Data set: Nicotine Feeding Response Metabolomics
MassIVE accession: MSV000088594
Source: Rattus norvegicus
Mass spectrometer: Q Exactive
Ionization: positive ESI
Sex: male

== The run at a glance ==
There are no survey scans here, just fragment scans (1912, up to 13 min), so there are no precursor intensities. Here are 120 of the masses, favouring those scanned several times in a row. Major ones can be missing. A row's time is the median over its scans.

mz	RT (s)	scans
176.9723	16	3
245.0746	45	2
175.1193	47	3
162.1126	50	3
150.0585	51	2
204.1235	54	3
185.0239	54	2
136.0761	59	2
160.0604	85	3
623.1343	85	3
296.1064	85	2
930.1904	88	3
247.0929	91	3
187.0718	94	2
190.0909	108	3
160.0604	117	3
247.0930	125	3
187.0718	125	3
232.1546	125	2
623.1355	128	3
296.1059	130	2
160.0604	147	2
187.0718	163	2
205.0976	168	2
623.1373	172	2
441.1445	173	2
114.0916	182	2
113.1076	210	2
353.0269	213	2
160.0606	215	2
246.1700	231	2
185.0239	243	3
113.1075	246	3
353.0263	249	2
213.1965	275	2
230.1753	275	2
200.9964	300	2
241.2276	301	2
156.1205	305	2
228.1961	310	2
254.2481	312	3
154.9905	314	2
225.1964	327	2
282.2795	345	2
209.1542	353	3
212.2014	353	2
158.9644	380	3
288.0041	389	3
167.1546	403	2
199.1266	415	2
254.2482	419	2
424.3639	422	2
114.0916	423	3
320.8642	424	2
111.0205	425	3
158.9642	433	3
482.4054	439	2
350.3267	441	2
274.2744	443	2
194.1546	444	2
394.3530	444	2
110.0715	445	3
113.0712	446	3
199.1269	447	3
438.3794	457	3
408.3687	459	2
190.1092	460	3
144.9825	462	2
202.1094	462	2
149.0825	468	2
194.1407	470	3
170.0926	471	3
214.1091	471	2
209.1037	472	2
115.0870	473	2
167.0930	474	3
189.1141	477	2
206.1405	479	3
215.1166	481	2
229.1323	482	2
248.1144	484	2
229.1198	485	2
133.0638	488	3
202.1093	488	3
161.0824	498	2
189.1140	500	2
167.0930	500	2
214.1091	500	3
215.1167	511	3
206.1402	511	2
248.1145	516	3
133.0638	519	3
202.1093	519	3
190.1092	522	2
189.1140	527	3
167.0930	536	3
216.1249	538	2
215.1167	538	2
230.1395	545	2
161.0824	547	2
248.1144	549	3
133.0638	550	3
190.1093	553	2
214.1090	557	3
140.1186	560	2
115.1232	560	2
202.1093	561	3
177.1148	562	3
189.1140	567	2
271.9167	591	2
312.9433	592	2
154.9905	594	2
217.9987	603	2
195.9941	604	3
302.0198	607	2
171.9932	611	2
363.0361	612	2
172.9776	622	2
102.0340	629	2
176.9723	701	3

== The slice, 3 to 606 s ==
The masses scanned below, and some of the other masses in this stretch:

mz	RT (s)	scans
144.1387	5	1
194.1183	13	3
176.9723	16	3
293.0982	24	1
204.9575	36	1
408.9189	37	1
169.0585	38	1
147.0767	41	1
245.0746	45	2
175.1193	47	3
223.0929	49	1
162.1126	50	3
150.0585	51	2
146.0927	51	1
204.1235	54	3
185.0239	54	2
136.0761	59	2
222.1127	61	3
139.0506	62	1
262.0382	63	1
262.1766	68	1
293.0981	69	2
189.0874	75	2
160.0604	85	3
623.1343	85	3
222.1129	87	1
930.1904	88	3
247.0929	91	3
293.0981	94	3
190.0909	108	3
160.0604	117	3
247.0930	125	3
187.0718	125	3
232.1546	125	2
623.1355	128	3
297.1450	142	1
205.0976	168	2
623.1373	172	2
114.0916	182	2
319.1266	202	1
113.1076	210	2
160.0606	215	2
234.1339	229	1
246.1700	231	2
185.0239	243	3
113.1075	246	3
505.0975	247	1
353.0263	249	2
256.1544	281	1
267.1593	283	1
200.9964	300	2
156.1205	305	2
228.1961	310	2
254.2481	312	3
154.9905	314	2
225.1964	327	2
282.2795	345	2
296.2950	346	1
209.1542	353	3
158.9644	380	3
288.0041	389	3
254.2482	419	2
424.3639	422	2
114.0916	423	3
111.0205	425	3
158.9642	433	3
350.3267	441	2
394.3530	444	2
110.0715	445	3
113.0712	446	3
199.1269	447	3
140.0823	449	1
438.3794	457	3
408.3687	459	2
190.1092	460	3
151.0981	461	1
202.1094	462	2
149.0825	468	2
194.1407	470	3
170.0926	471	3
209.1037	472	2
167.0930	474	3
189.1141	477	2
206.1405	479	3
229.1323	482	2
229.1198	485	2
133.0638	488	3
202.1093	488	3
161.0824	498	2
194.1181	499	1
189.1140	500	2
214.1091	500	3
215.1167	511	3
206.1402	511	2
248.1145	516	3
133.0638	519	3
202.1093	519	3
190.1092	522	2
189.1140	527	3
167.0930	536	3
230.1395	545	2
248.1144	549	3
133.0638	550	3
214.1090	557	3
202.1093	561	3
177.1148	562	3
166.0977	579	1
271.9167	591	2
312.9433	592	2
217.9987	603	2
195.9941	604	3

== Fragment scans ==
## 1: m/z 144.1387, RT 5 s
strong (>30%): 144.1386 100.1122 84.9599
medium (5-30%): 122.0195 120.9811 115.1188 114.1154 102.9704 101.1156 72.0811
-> Ion formula C8H18NO+; adduct and structure open.
Peak formulas, by exact mass: 144.1386 = C8H18NO+ precursor; 100.1122 = C6H14N+ (loss of C2H4O); 72.0811 = C4H10N+ (loss of C4H8O)

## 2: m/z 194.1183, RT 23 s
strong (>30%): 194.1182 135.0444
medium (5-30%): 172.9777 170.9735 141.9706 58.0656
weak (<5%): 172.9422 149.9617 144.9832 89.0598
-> Ion formula C11H16NO2+; adduct and structure open.
Peak formulas, by exact mass: 194.1182 = C11H16NO2+ precursor; 135.0444 = C8H7O2+ (loss of C3H9N); 58.0656 = C3H8N+
Candidates, with the chance of each: 4-[2-(methylamino)propyl]benzoic acid, CNC(C)Cc1ccc(C(=O)O)cc1 as [M+H]+ (0.06); 3,4-Methylenedioxy-N-methylamphetamine (MDMA), CNC(C)Cc1ccc2c(c1)OCO2 as [M+H]+ (0.06); (4-carboxyphenyl)methyl-trimethylazanium, C[N+](C)(C)Cc1ccc(C(=O)O)cc1 as [M]+ (0.05); none of these (0.83)

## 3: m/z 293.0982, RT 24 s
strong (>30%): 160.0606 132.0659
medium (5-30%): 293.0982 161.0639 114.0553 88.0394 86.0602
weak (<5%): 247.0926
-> C10H16N2O8, seen as [M+H]+. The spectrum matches EDTA, C(=O)(O)CN(CCN(CC(=O)O)CC(=O)O)CC(=O)O (MSI level 2).
Peak formulas, by exact mass: 293.0982 = C10H17N2O8+ precursor; 247.0926 = C9H15N2O6+ (loss of CH2O2); 160.0606 = C6H10NO4+ (piece *CCN(CC(=O)O)CC(=O)O); 132.0659 = C5H10NO3+; 114.0553 = C5H8NO2+; 88.0394 = C3H6NO2+; 86.0602 = C4H8NO+

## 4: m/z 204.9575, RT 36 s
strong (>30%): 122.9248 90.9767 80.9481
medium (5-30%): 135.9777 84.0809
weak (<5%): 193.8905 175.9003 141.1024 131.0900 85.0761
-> Reads as inorganic or metal-containing ion.

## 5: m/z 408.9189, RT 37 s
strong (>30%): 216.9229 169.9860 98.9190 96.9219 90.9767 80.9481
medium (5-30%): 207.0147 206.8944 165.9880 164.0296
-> Reads as inorganic or metal-containing ion.

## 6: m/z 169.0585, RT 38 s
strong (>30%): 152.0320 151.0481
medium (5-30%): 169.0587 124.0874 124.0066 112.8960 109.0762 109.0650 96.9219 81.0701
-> Likely formula C5H10N2O3 ([M+Na]+, ion C5H10N2NaO3+).
Peak formulas, by exact mass: 169.0587 = C5H10N2NaO3+ precursor; 152.0320 = C5H7NNaO3+ (loss of NH3); 151.0481 = C5H8N2NaO2+ (loss of H2O)
Candidates for C5H10N2O3 [M+Na]+, with the chance of each: Glutamine, NC(=O)CCC(N)C(=O)O (0.49); none of these (0.51)

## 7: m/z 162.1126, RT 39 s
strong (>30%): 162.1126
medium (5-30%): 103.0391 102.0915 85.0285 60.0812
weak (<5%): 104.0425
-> Ion formula C7H16NO3+; adduct and structure open.
Peak formulas, by exact mass: 162.1126 = C7H16NO3+ precursor; 103.0391 = C4H7O3+ (loss of C3H9N); 102.0915 = C5H12NO+ (loss of C2H4O2); 85.0285 = C4H5O2+; 60.0812 = C3H10N+

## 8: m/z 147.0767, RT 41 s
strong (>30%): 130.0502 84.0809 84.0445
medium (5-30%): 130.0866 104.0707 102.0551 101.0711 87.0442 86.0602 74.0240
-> Comes out with scan 6, and the two masses fit one molecule, C5H10N2O3, as [M+Na]+ there and [M+H]+ here. [M+H]+ of C5H10N2O3, probably Glutamine, NC(=O)CCC(N)C(=O)O. Class: Carboxylic acids and derivatives.
Peak formulas, by exact mass: 130.0502 = C5H8NO3+ (loss of NH3); 104.0707 = C4H10NO2+ (loss of HNCO); 102.0551 = C4H8NO2+ (loss of CH3NO); 101.0711 = C4H9N2O+ (loss of CH2O2); 87.0442 = C4H7O2+ (loss of CH4N2O); 86.0602 = C4H8NO+ (loss of CH3NO2); 84.0445 = C4H6NO+ (loss of CH5NO2); 74.0240 = C2H4NO2+ (loss of C3H7NO)
Candidates for C5H10N2O3 [M+H]+, with the chance of each: Glutamine, NC(=O)CCC(N)C(=O)O (0.88); none of these (0.12)

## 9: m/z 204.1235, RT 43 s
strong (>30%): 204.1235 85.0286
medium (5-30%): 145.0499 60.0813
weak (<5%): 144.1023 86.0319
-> C9H18NO4, seen as [M]+. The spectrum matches Acetylcarnitine, C[N+](C)(C)CC(CC(=O)O)OC(C)=O (MSI level 2). Lipid shorthand: CAR 2:0. Class: Lipids and lipid-like molecules / Fatty Acyls.
Peak formulas, by exact mass: 204.1235 = C9H18NO4+ precursor; 145.0499 = C6H9O4+ (piece *CC(CC(=O)O)OC(C)=O); 144.1023 = C7H14NO2+ (loss of C2H4O2); 85.0286 = C4H5O2+ acylcarnitine marker; 60.0813 = C3H10N+ protonated trimethylamine

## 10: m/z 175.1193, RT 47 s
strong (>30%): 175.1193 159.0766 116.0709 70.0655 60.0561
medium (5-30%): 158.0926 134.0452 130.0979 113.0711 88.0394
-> C6H14N4O2, [M+H]+: Arginine or an isomer (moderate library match). N=C(N)NCCCC(N)C(=O)O.
Peak formulas, by exact mass: 175.1193 = C6H15N4O2+ precursor; 158.0926 = C6H12N3O2+ (loss of NH3); 130.0979 = C5H12N3O+ (loss of CH3NO); 116.0709 = C5H10NO2+ (loss of CH5N3); 113.0711 = C5H9N2O+ (loss of CH6N2O); 70.0655 = C4H8N+

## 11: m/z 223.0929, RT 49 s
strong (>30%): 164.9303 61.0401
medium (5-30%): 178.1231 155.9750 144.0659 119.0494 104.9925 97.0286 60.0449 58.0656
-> Likely formula C7H14N2O6 ([M+H]+, ion C7H15N2O6+). Class: Organooxygen compounds.
Peak formulas, by exact mass: 144.0659 = C6H10NO3+ (loss of CH5NO3); 97.0286 = C5H5O2+; 60.0449 = C2H6NO+; 58.0656 = C3H8N+
Candidates for C7H14N2O6 [M+H]+, with the chance of each: NC(=O)NC1OC(CO)C(O)C(O)C1O (0.44); none of these (0.56)

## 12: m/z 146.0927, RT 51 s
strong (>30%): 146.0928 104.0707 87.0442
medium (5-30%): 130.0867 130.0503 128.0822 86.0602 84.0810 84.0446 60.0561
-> Likely formula C5H11N3O2 ([M+H]+, ion C5H12N3O2+). Class: Carboxylic acids and derivatives.
Peak formulas, by exact mass: 146.0928 = C5H12N3O2+ precursor; 128.0822 = C5H10N3O+ (loss of H2O); 104.0707 = C4H10NO2+ (loss of CH2N2); 87.0442 = C4H7O2+ (loss of CH5N3); 86.0602 = C4H8NO+ (loss of CH4N2O); 84.0446 = C4H6NO+ (loss of CH6N2O)
Candidates for C5H11N3O2 [M+H]+, with the chance of each: 4-guanidinobutanoic acid, NC(N)=NCCCC(=O)O (0.22); none of these (0.78)

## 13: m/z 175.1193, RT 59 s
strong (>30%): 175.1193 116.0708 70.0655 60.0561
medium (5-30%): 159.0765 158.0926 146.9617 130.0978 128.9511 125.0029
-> C6H14N4O2, [M+H]+: Arginine or an isomer (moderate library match). N=C(N)NCCCC(N)C(=O)O. Belongs to Organic acids and derivatives > Carboxylic acids and derivatives.
Peak formulas, by exact mass: 175.1193 = C6H15N4O2+ precursor; 158.0926 = C6H12N3O2+ (loss of NH3); 130.0978 = C5H12N3O+ (loss of CH3NO); 116.0708 = C5H10NO2+ (loss of CH5N3); 70.0655 = C4H8N+

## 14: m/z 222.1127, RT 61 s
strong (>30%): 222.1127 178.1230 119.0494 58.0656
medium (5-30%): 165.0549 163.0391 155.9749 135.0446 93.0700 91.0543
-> Ion formula C12H16NO3+; adduct and structure open.
Peak formulas, by exact mass: 222.1127 = C12H16NO3+ precursor; 178.1230 = C11H16NO+ (loss of CO2); 165.0549 = C9H9O3+ (loss of C3H7N); 163.0391 = C9H7O3+ (loss of C3H9N); 135.0446 = C8H7O2+ (loss of C4H9NO); 119.0494 = C8H7O+; 93.0700 = C7H9+; 91.0543 = C7H7+; 58.0656 = C3H8N+

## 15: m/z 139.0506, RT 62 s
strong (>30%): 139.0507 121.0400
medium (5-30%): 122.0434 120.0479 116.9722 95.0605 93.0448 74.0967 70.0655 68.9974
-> Likely formula C6H6N2O2 ([M+H]+, ion C6H7N2O2+).
Peak formulas, by exact mass: 139.0507 = C6H7N2O2+ precursor; 121.0400 = C6H5N2O+ (loss of H2O); 95.0605 = C5H7N2+ (loss of CO2); 93.0448 = C5H5N2+ (loss of CH2O2); 68.9974 = C3HO2+ (loss of C3H6N2)
Candidates for C6H6N2O2 [M+H]+, with the chance of each: Urocanic acid, O=C(O)C=Cc1cnc[nH]1 (0.26); 2-methanimidoyl-1H-pyrrole-3-carboxylic acid, N=Cc1[nH]ccc1C(=O)O (0.04); none of these (0.70)

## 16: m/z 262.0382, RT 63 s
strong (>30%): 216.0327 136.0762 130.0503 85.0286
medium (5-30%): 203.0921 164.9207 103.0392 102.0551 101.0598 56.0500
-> Likely formula C9H11NO6S ([M+H]+, ion C9H12NO6S+). Class: Carboxylic acids and derivatives.
Peak formulas, by exact mass: 216.0327 = C8H10NO4S+ (loss of CH2O2); 136.0762 = C8H10NO+; 130.0503 = C5H8NO3+; 103.0392 = C4H7O3+; 102.0551 = C4H8NO2+; 101.0598 = C5H9O2+; 85.0286 = C4H5O2+; 56.0500 = C3H6N+
Candidates for C9H11NO6S [M+H]+, with the chance of each: tyrosine O-sulfate, NC(Cc1ccc(OS(=O)(=O)O)cc1)C(=O)O (0.49); N-sulfotyrosine, O=C(O)C(Cc1ccc(O)cc1)NS(=O)(=O)O (0.12); none of these (0.39)

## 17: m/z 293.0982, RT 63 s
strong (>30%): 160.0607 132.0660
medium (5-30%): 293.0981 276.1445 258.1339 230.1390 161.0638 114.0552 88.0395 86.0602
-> C10H16N2O8, seen as [M+H]+. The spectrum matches EDTA, O=C(O)CN(CCN(CC(=O)O)CC(=O)O)CC(=O)O (MSI level 2).
Peak formulas, by exact mass: 293.0981 = C10H17N2O8+ precursor; 160.0607 = C6H10NO4+ (piece *CCN(CC(=O)O)CC(=O)O); 132.0660 = C5H10NO3+; 114.0552 = C5H8NO2+; 88.0395 = C3H6NO2+; 86.0602 = C4H8NO+

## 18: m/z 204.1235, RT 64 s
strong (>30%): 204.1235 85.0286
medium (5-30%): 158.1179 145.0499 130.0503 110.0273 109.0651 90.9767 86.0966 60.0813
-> Ion formula C9H18NO4+; adduct and structure open.
Peak formulas, by exact mass: 204.1235 = C9H18NO4+ precursor; 158.1179 = C8H16NO2+ (loss of CH2O2); 145.0499 = C6H9O4+ (loss of C3H9N); 130.0503 = C5H8NO3+ (loss of C4H10O); 109.0651 = C7H9O+; 86.0966 = C5H12N+; 85.0286 = C4H5O2+; 60.0813 = C3H10N+

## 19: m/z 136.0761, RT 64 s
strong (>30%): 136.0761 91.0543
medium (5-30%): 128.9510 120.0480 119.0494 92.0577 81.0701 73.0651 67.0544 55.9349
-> Ion formula C8H10NO+; adduct and structure open. Class: Benzene and substituted derivatives. May be an in-source fragment.
Peak formulas, by exact mass: 136.0761 = C8H10NO+ precursor; 119.0494 = C8H7O+ (loss of NH3); 91.0543 = C7H7+ (loss of CH3NO); 81.0701 = C6H9+ (loss of C2HNO); 67.0544 = C5H7+ (loss of C3H3NO)

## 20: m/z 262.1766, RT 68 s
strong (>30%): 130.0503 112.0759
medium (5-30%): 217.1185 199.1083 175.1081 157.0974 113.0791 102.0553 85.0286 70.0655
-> Ion formula C11H24N3O4+; adduct and structure open. Class: Carboxylic acids and derivatives.
Peak formulas, by exact mass: 217.1185 = C9H17N2O4+ (loss of C2H7N); 199.1083 = C9H15N2O3+; 175.1081 = C7H15N2O3+ (loss of C4H9NO); 157.0974 = C7H13N2O2+; 130.0503 = C5H8NO3+; 112.0759 = C6H10NO+; 102.0553 = C4H8NO2+; 85.0286 = C4H5O2+; 70.0655 = C4H8N+
Candidates for C11H20N2O4 [M+NH4]+, with the chance of each: CCCC(=O)NCCCC(NC(C)=O)C(=O)O (0.14); CCCC(=O)NC(CCCNC(C)=O)C(=O)O (in silico) (0.07); none of these (0.79)

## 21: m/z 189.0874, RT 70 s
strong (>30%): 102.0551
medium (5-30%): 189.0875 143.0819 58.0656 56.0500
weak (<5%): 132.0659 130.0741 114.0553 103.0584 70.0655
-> Ion formula C7H13N2O4+; adduct and structure open. Class: Carboxylic acids and derivatives. May be an in-source fragment.
Peak formulas, by exact mass: 189.0875 = C7H13N2O4+ precursor; 143.0819 = C6H11N2O2+ (loss of CH2O2); 114.0553 = C5H8NO2+ (loss of C2H5NO2); 102.0551 = C4H8NO2+ (loss of C3H5NO2); 58.0656 = C3H8N+; 56.0500 = C3H6N+

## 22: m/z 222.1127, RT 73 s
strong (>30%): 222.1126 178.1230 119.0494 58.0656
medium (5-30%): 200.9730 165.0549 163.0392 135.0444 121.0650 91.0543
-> Ion formula C12H16NO3+; adduct and structure open.
Peak formulas, by exact mass: 222.1126 = C12H16NO3+ precursor; 178.1230 = C11H16NO+ (loss of CO2); 165.0549 = C9H9O3+ (loss of C3H7N); 163.0392 = C9H7O3+ (loss of C3H9N); 135.0444 = C8H7O2+ (loss of C4H9NO); 121.0650 = C8H9O+; 119.0494 = C8H7O+; 91.0543 = C7H7+; 58.0656 = C3H8N+

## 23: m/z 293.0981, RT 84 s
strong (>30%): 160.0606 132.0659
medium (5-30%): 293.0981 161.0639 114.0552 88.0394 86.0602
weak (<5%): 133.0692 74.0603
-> [M+H]+ of EDTA (C10H16N2O8); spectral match. O=C(O)CN(CCN(CC(=O)O)CC(=O)O)CC(=O)O. (Organic acids and derivatives > Carboxylic acids and derivatives).
Peak formulas, by exact mass: 293.0981 = C10H17N2O8+ precursor; 160.0606 = C6H10NO4+ (piece *CCN(CC(=O)O)CC(=O)O); 132.0659 = C5H10NO3+; 114.0552 = C5H8NO2+; 88.0394 = C3H6NO2+; 86.0602 = C4H8NO+; 74.0603 = C3H8NO+

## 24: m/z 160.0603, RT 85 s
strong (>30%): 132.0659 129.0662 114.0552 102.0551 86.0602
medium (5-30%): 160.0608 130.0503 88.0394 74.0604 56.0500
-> Ion formula C6H10NO4+; adduct and structure open. May be an in-source fragment.
Peak formulas, by exact mass: 160.0608 = C6H10NO4+ precursor; 132.0659 = C5H10NO3+ (loss of CO); 130.0503 = C5H8NO3+ (loss of CH2O); 114.0552 = C5H8NO2+ (loss of CH2O2); 102.0551 = C4H8NO2+ (loss of C2H2O2); 88.0394 = C3H6NO2+ (loss of C3H4O2); 86.0602 = C4H8NO+ (loss of C2H2O3); 74.0604 = C3H8NO+ (loss of C3H2O3); 56.0500 = C3H6N+

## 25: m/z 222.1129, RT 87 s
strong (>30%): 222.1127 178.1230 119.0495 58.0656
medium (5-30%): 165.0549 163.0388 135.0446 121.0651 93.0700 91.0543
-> Ion formula C12H16NO3+; adduct and structure open.
Peak formulas, by exact mass: 222.1127 = C12H16NO3+ precursor; 178.1230 = C11H16NO+ (loss of CO2); 165.0549 = C9H9O3+ (loss of C3H7N); 163.0388 = C9H7O3+ (loss of C3H9N); 135.0446 = C8H7O2+ (loss of C4H9NO); 121.0651 = C8H9O+; 119.0495 = C8H7O+; 93.0700 = C7H9+; 91.0543 = C7H7+; 58.0656 = C3H8N+

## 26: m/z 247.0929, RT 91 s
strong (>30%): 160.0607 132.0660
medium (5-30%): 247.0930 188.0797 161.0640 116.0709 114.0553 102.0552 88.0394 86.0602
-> Ion formula C9H15N2O6+; adduct and structure open. Class: Carboxylic acids and derivatives.
Peak formulas, by exact mass: 247.0930 = C9H15N2O6+ precursor; 160.0607 = C6H10NO4+ (loss of C3H5NO2); 132.0660 = C5H10NO3+; 116.0709 = C5H10NO2+; 114.0553 = C5H8NO2+; 102.0552 = C4H8NO2+; 88.0394 = C3H6NO2+; 86.0602 = C4H8NO+
Candidates, with the chance of each: O=C(O)CN(CO)CCN(CC(=O)O)CC(=O)O as [M+H-H2O]+ (0.17); C=[N+](CCN(CC(=O)O)CC(=O)O)CC(=O)O as [M]+ (0.06); none of these (0.77)

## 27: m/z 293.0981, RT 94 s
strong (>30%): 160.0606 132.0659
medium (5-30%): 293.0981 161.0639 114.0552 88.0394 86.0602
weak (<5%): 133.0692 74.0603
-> Neutral formula C10H16N2O8 ([M+H]+); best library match EDTA, SMILES O=C(O)CN(CCN(CC(=O)O)CC(=O)O)CC(=O)O. Belongs to Carboxylic acids and derivatives.
Peak formulas, by exact mass: 293.0981 = C10H17N2O8+ precursor; 160.0606 = C6H10NO4+ (piece *CCN(CC(=O)O)CC(=O)O); 132.0659 = C5H10NO3+; 114.0552 = C5H8NO2+; 88.0394 = C3H6NO2+; 86.0602 = C4H8NO+; 74.0603 = C3H8NO+

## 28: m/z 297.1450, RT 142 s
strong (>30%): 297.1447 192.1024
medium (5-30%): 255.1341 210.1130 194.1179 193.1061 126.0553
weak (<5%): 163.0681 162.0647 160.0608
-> Likely formula C14H20N2O5 ([M+H]+, ion C14H21N2O5+). Class: Carboxylic acids and derivatives.
Peak formulas, by exact mass: 297.1447 = C14H21N2O5+ precursor; 255.1341 = C12H19N2O4+ (loss of C2H2O); 210.1130 = C11H16NO3+ (loss of C3H5NO2); 194.1179 = C11H16NO2+; 192.1024 = C11H14NO2+; 160.0608 = C6H10NO4+; 126.0553 = C6H8NO2+
Candidates for C14H20N2O5 [M+H]+, with the chance of each: CC(=O)NC(CCCCn1cc(O)c(=O)cc1C)C(=O)O (in silico) (0.10); CC(=O)NC(CCCCn1ccc(=O)c(O)c1C)C(=O)O (in silico) (0.05); CC(=O)NC(CCCCNCC(=O)c1ccco1)C(=O)O (in silico) (0.03); none of these (0.82)

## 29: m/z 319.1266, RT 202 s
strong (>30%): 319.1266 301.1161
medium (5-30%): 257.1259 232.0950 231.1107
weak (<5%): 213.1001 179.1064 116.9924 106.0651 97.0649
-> Likely formula C14H20N2O5 ([M+Na]+, ion C14H20N2NaO5+).
Peak formulas, by exact mass: 319.1266 = C14H20N2NaO5+ precursor; 301.1161 = C14H18N2NaO4+ (loss of H2O); 257.1259 = C13H18N2NaO2+ (loss of CH2O3); 232.0950 = C11H15NNaO3+ (loss of C3H5NO2); 231.1107 = C11H16N2NaO2+ (loss of C3H4O3); 213.1001 = C11H14N2NaO+; 179.1064 = C11H15O2+; 116.9924 = C2HN2O4+; 106.0651 = C7H8N+; 97.0649 = C6H9O+
Candidates for C14H20N2O5 [M+Na]+, with the chance of each: CC(=O)NC(CCCCn1c(C=O)ccc1CO)C(=O)O (in silico) (0.20); CC=CC1CC(C(=O)O)N2C(=O)CC(O)C(NC(C)=O)C12 (0.07); none of these (0.73)

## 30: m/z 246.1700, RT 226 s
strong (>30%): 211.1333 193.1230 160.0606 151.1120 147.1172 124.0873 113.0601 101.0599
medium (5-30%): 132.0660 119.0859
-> Ion formula C12H24NO4+; adduct and structure open.
Peak formulas, by exact mass: 211.1333 = C12H19O3+ (loss of H2O + NH3); 193.1230 = C12H17O2+ (loss of 2 H2O + NH3); 160.0606 = C6H10NO4+ (loss of C6H14); 151.1120 = C10H15O+; 147.1172 = C11H15+; 119.0859 = C9H11+; 113.0601 = C6H9O2+; 101.0599 = C5H9O2+

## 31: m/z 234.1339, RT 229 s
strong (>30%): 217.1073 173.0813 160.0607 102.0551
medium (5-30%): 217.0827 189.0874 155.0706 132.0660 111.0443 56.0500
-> Ion formula C10H20NO5+; adduct and structure open. Another ion of the same compound would help confirm this.
Peak formulas, by exact mass: 217.1073 = C10H17O5+ (loss of NH3); 173.0813 = C8H13O4+ (loss of C2H7NO); 160.0607 = C6H10NO4+ (loss of C4H10O); 155.0706 = C8H11O3+; 111.0443 = C6H7O2+

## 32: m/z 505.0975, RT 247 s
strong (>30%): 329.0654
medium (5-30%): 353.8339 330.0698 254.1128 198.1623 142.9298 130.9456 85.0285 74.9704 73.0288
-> Best ion formula, uncertain: C23H21O13+.
Peak formulas, by exact mass: 329.0654 = C17H13O7+; 85.0285 = C4H5O2+; 73.0288 = C3H5O2+
Candidates for C23H20O13 [M+H]+, with the chance of each: Gomphrenol 3-methylether 4'-glucuronide, COc1c(-c2ccc(OC3OC(C(=O)O)C(O)C(O)C3O)cc2)oc2cc3c(c(O)c2c1=O)OCO3 (0.12); COc1cc(O)c2c(=O)c(OC3OC(C(=O)O)C(O)C(O)C3O)c(-c3ccc4c(c3)OCO4)oc2c1 (in silico) (0.06); none of these (0.82)

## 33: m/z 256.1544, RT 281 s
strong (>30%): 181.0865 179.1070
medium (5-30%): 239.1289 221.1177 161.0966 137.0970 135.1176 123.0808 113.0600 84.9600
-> Likely formula C13H18O4 ([M+NH4]+, ion C13H22NO4+).
Peak formulas, by exact mass: 239.1289 = C13H19O4+ (loss of NH3); 221.1177 = C13H17O3+ (loss of H2O + NH3); 181.0865 = C10H13O3+ (loss of C3H9NO); 179.1070 = C11H15O2+ (loss of C2H7NO2); 161.0966 = C11H13O+; 137.0970 = C9H13O+; 135.1176 = C10H15+; 123.0808 = C8H11O+; 113.0600 = C6H9O2+

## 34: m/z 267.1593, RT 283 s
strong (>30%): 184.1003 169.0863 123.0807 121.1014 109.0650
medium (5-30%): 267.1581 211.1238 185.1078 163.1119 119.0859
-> Ion formula C15H23O4+; adduct and structure open.
Peak formulas, by exact mass: 267.1581 = C15H23O4+ precursor; 169.0863 = C9H13O3+ (loss of C6H10O); 163.1119 = C11H15O+; 123.0807 = C8H11O+; 121.1014 = C9H13+; 119.0859 = C9H11+; 109.0650 = C7H9O+

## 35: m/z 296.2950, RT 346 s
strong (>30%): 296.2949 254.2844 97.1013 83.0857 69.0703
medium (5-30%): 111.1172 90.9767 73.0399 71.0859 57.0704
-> Ion formula C19H38NO+; adduct and structure open.
Peak formulas, by exact mass: 296.2949 = C19H38NO+ precursor; 254.2844 = C17H36N+ (loss of C2H2O); 111.1172 = C8H15+; 97.1013 = C7H13+; 83.0857 = C6H11+; 71.0859 = C5H11+; 69.0703 = C5H9+; 57.0704 = C4H9+

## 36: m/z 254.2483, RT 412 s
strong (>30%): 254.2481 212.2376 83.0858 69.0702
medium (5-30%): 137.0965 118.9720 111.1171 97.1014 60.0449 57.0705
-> Likely formula C16H31NO ([M+H]+, ion C16H32NO+).
Peak formulas, by exact mass: 254.2481 = C16H32NO+ precursor; 212.2376 = C14H30N+ (loss of C2H2O); 137.0965 = C9H13O+; 111.1171 = C8H15+; 97.1014 = C7H13+; 83.0858 = C6H11+; 69.0702 = C5H9+; 60.0449 = C2H6NO+; 57.0705 = C4H9+

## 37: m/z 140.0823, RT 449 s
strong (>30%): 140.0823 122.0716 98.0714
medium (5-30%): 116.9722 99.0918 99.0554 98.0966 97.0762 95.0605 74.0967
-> Likely formula C6H9N3O ([M+H]+, ion C6H10N3O+).
Peak formulas, by exact mass: 140.0823 = C6H10N3O+ precursor; 122.0716 = C6H8N3+ (loss of H2O); 99.0554 = C4H7N2O+ (loss of C2H3N); 98.0714 = C4H8N3+ (loss of C2H2O); 97.0762 = C5H9N2+ (loss of HNCO); 95.0605 = C5H7N2+ (loss of CH3NO)

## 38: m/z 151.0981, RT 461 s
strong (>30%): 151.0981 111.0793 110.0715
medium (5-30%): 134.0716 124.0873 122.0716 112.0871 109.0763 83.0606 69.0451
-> Ion formula C7H11N4+; adduct and structure open.
Peak formulas, by exact mass: 151.0981 = C7H11N4+ precursor; 134.0716 = C7H8N3+ (loss of NH3); 124.0873 = C6H10N3+ (loss of HCN); 122.0716 = C6H8N3+ (loss of CH3N); 112.0871 = C5H10N3+ (loss of C2HN); 110.0715 = C5H8N3+ (loss of C2H3N); 109.0763 = C6H9N2+ (loss of CH2N2); 83.0606 = C4H7N2+ (loss of C3H4N2); 69.0451 = C3H5N2+ (loss of C4H6N2)

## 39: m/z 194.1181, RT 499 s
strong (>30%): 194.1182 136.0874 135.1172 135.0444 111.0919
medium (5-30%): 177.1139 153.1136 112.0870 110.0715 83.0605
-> Best ion formula, uncertain: C11H16NO2+. This spectrum alone may not be enough to confirm it.

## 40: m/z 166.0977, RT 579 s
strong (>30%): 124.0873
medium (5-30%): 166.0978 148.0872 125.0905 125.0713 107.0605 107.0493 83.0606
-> Likely formula C8H11N3O ([M+H]+, ion C8H12N3O+).
Peak formulas, by exact mass: 166.0978 = C8H12N3O+ precursor; 148.0872 = C8H10N3+ (loss of H2O); 125.0713 = C6H9N2O+ (loss of C2H3N); 124.0873 = C6H10N3+ (loss of C2H2O); 107.0605 = C6H7N2+ (loss of C2H5NO); 107.0493 = C7H7O+ (loss of CH5N3); 83.0606 = C4H7N2+ (loss of C4H5NO)
Candidates for C8H11N3O [M+H]+, with the chance of each: N-(2,5-dimethylpyrimidin-4-yl)acetamide, CC(=O)Nc1nc(C)ncc1C (in silico) (0.09); CC(=O)Nc1cnc(C)nc1C (in silico) (0.04); CC(=O)Nc1nc(C)cnc1C (in silico) (0.04); none of these (0.83)

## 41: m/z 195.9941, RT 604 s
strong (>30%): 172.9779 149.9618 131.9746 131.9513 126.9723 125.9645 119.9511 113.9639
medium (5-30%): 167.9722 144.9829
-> Reads as inorganic or metal-containing ion.

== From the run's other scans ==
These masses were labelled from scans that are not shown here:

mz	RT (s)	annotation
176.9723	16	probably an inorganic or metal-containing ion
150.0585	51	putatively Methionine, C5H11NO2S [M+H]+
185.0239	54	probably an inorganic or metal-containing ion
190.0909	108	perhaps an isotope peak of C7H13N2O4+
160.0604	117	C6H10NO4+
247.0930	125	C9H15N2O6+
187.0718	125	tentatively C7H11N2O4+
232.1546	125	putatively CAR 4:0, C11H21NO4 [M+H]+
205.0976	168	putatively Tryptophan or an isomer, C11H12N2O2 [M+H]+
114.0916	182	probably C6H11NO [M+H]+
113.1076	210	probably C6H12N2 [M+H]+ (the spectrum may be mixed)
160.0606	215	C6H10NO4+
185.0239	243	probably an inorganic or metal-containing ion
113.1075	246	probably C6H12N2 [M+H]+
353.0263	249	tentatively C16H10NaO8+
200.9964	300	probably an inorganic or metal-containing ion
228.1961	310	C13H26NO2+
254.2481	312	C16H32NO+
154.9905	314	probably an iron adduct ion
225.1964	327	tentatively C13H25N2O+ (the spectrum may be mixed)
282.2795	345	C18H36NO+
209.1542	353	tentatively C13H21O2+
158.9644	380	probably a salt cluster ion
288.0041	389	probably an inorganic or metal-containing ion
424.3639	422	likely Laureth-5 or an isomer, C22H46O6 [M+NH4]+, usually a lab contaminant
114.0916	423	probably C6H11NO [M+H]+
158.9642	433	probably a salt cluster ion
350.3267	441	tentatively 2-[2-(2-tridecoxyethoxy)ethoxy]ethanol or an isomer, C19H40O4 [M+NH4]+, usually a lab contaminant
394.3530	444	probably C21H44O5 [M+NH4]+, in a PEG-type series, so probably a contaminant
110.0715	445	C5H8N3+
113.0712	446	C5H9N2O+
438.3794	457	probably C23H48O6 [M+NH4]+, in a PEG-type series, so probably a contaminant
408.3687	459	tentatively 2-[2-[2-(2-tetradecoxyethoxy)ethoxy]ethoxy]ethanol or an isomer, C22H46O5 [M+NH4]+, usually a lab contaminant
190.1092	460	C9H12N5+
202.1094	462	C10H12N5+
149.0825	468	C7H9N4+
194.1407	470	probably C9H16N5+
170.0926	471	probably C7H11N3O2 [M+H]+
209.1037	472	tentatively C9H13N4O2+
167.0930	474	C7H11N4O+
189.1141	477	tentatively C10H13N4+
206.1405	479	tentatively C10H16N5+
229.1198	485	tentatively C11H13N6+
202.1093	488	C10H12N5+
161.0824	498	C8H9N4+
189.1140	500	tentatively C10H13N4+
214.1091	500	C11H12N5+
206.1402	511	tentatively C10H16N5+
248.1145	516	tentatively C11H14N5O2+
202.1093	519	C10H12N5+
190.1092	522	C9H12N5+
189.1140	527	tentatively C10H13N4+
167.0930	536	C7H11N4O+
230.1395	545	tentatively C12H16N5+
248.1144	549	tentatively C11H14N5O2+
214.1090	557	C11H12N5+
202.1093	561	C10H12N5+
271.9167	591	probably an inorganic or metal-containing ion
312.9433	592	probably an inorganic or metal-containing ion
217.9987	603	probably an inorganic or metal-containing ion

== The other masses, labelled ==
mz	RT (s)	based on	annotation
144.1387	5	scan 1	C8H18NO+
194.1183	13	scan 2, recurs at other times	C11H16NO2+ (perhaps background, or a peak's tail)
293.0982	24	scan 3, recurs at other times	putatively EDTA, C10H16N2O8 [M+H]+, usually a lab contaminant (perhaps background, or a peak's tail)
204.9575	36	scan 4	probably an inorganic or metal-containing ion
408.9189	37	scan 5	probably an inorganic or metal-containing ion
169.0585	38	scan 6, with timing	probably [M+Na]+ of the molecule that gives 147.0767 (likely Glutamine)
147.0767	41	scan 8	likely Glutamine, C5H10N2O3 [M+H]+
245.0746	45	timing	probably [M+Na]+ of the molecule that gives 223.0929 (C7H14N2O6)
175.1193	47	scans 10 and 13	tentatively Arginine or an isomer, C6H14N4O2 [M+H]+
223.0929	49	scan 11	probably C7H14N2O6 [M+H]+
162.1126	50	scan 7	C7H16NO3+
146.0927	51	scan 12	probably C5H11N3O2 [M+H]+
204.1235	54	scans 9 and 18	putatively Acetylcarnitine, C9H18NO4 [M]+
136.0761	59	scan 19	C8H10NO+
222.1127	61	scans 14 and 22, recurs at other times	C12H16NO3+ (perhaps background, or a peak's tail)
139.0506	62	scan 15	probably C6H6N2O2 [M+H]+
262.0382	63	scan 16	probably C9H11NO6S [M+H]+
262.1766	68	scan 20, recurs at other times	C11H24N3O4+ (perhaps background, or a peak's tail)
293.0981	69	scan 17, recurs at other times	putatively EDTA, C10H16N2O8 [M+H]+, usually a lab contaminant (perhaps background, or a peak's tail)
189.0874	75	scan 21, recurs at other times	C7H13N2O4+ (perhaps background, or a peak's tail)
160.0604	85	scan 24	C6H10NO4+
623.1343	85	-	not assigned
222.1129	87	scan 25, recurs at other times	C12H16NO3+ (perhaps background, or a peak's tail)
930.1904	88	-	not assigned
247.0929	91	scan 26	C9H15N2O6+
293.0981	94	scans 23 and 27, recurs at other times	putatively EDTA, C10H16N2O8 [M+H]+, usually a lab contaminant (perhaps background, or a peak's tail)
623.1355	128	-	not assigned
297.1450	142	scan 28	probably C14H20N2O5 [M+H]+
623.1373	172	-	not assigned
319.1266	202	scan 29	probably C14H20N2O5 [M+Na]+
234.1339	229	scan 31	probably C10H20NO5+
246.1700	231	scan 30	C12H24NO4+
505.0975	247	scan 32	tentatively C23H21O13+
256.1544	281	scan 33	probably C13H18O4 [M+NH4]+
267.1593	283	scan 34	C15H23O4+
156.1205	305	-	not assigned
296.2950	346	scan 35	C19H38NO+
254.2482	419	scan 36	probably C16H31NO [M+H]+
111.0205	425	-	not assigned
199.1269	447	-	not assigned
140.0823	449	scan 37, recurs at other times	probably C6H9N3O [M+H]+ (perhaps background, or a peak's tail)
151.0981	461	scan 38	C7H11N4+
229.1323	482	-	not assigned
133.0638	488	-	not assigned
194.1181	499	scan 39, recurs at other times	tentatively C11H16NO2+ (perhaps background, or a peak's tail)
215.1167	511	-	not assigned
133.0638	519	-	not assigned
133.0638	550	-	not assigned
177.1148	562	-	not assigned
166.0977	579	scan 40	probably C8H11N3O [M+H]+
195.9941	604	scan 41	probably an inorganic or metal-containing ion

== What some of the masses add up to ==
- At 41 s, 2 masses probably come from one molecule, likely Glutamine (C5H10N2O3): 147.0767 [M+H]+ and 169.0585 [M+Na]+.
- At 49 s, 2 masses probably come from one molecule, C7H14N2O6: 223.0929 [M+H]+ and 245.0746 [M+Na]+.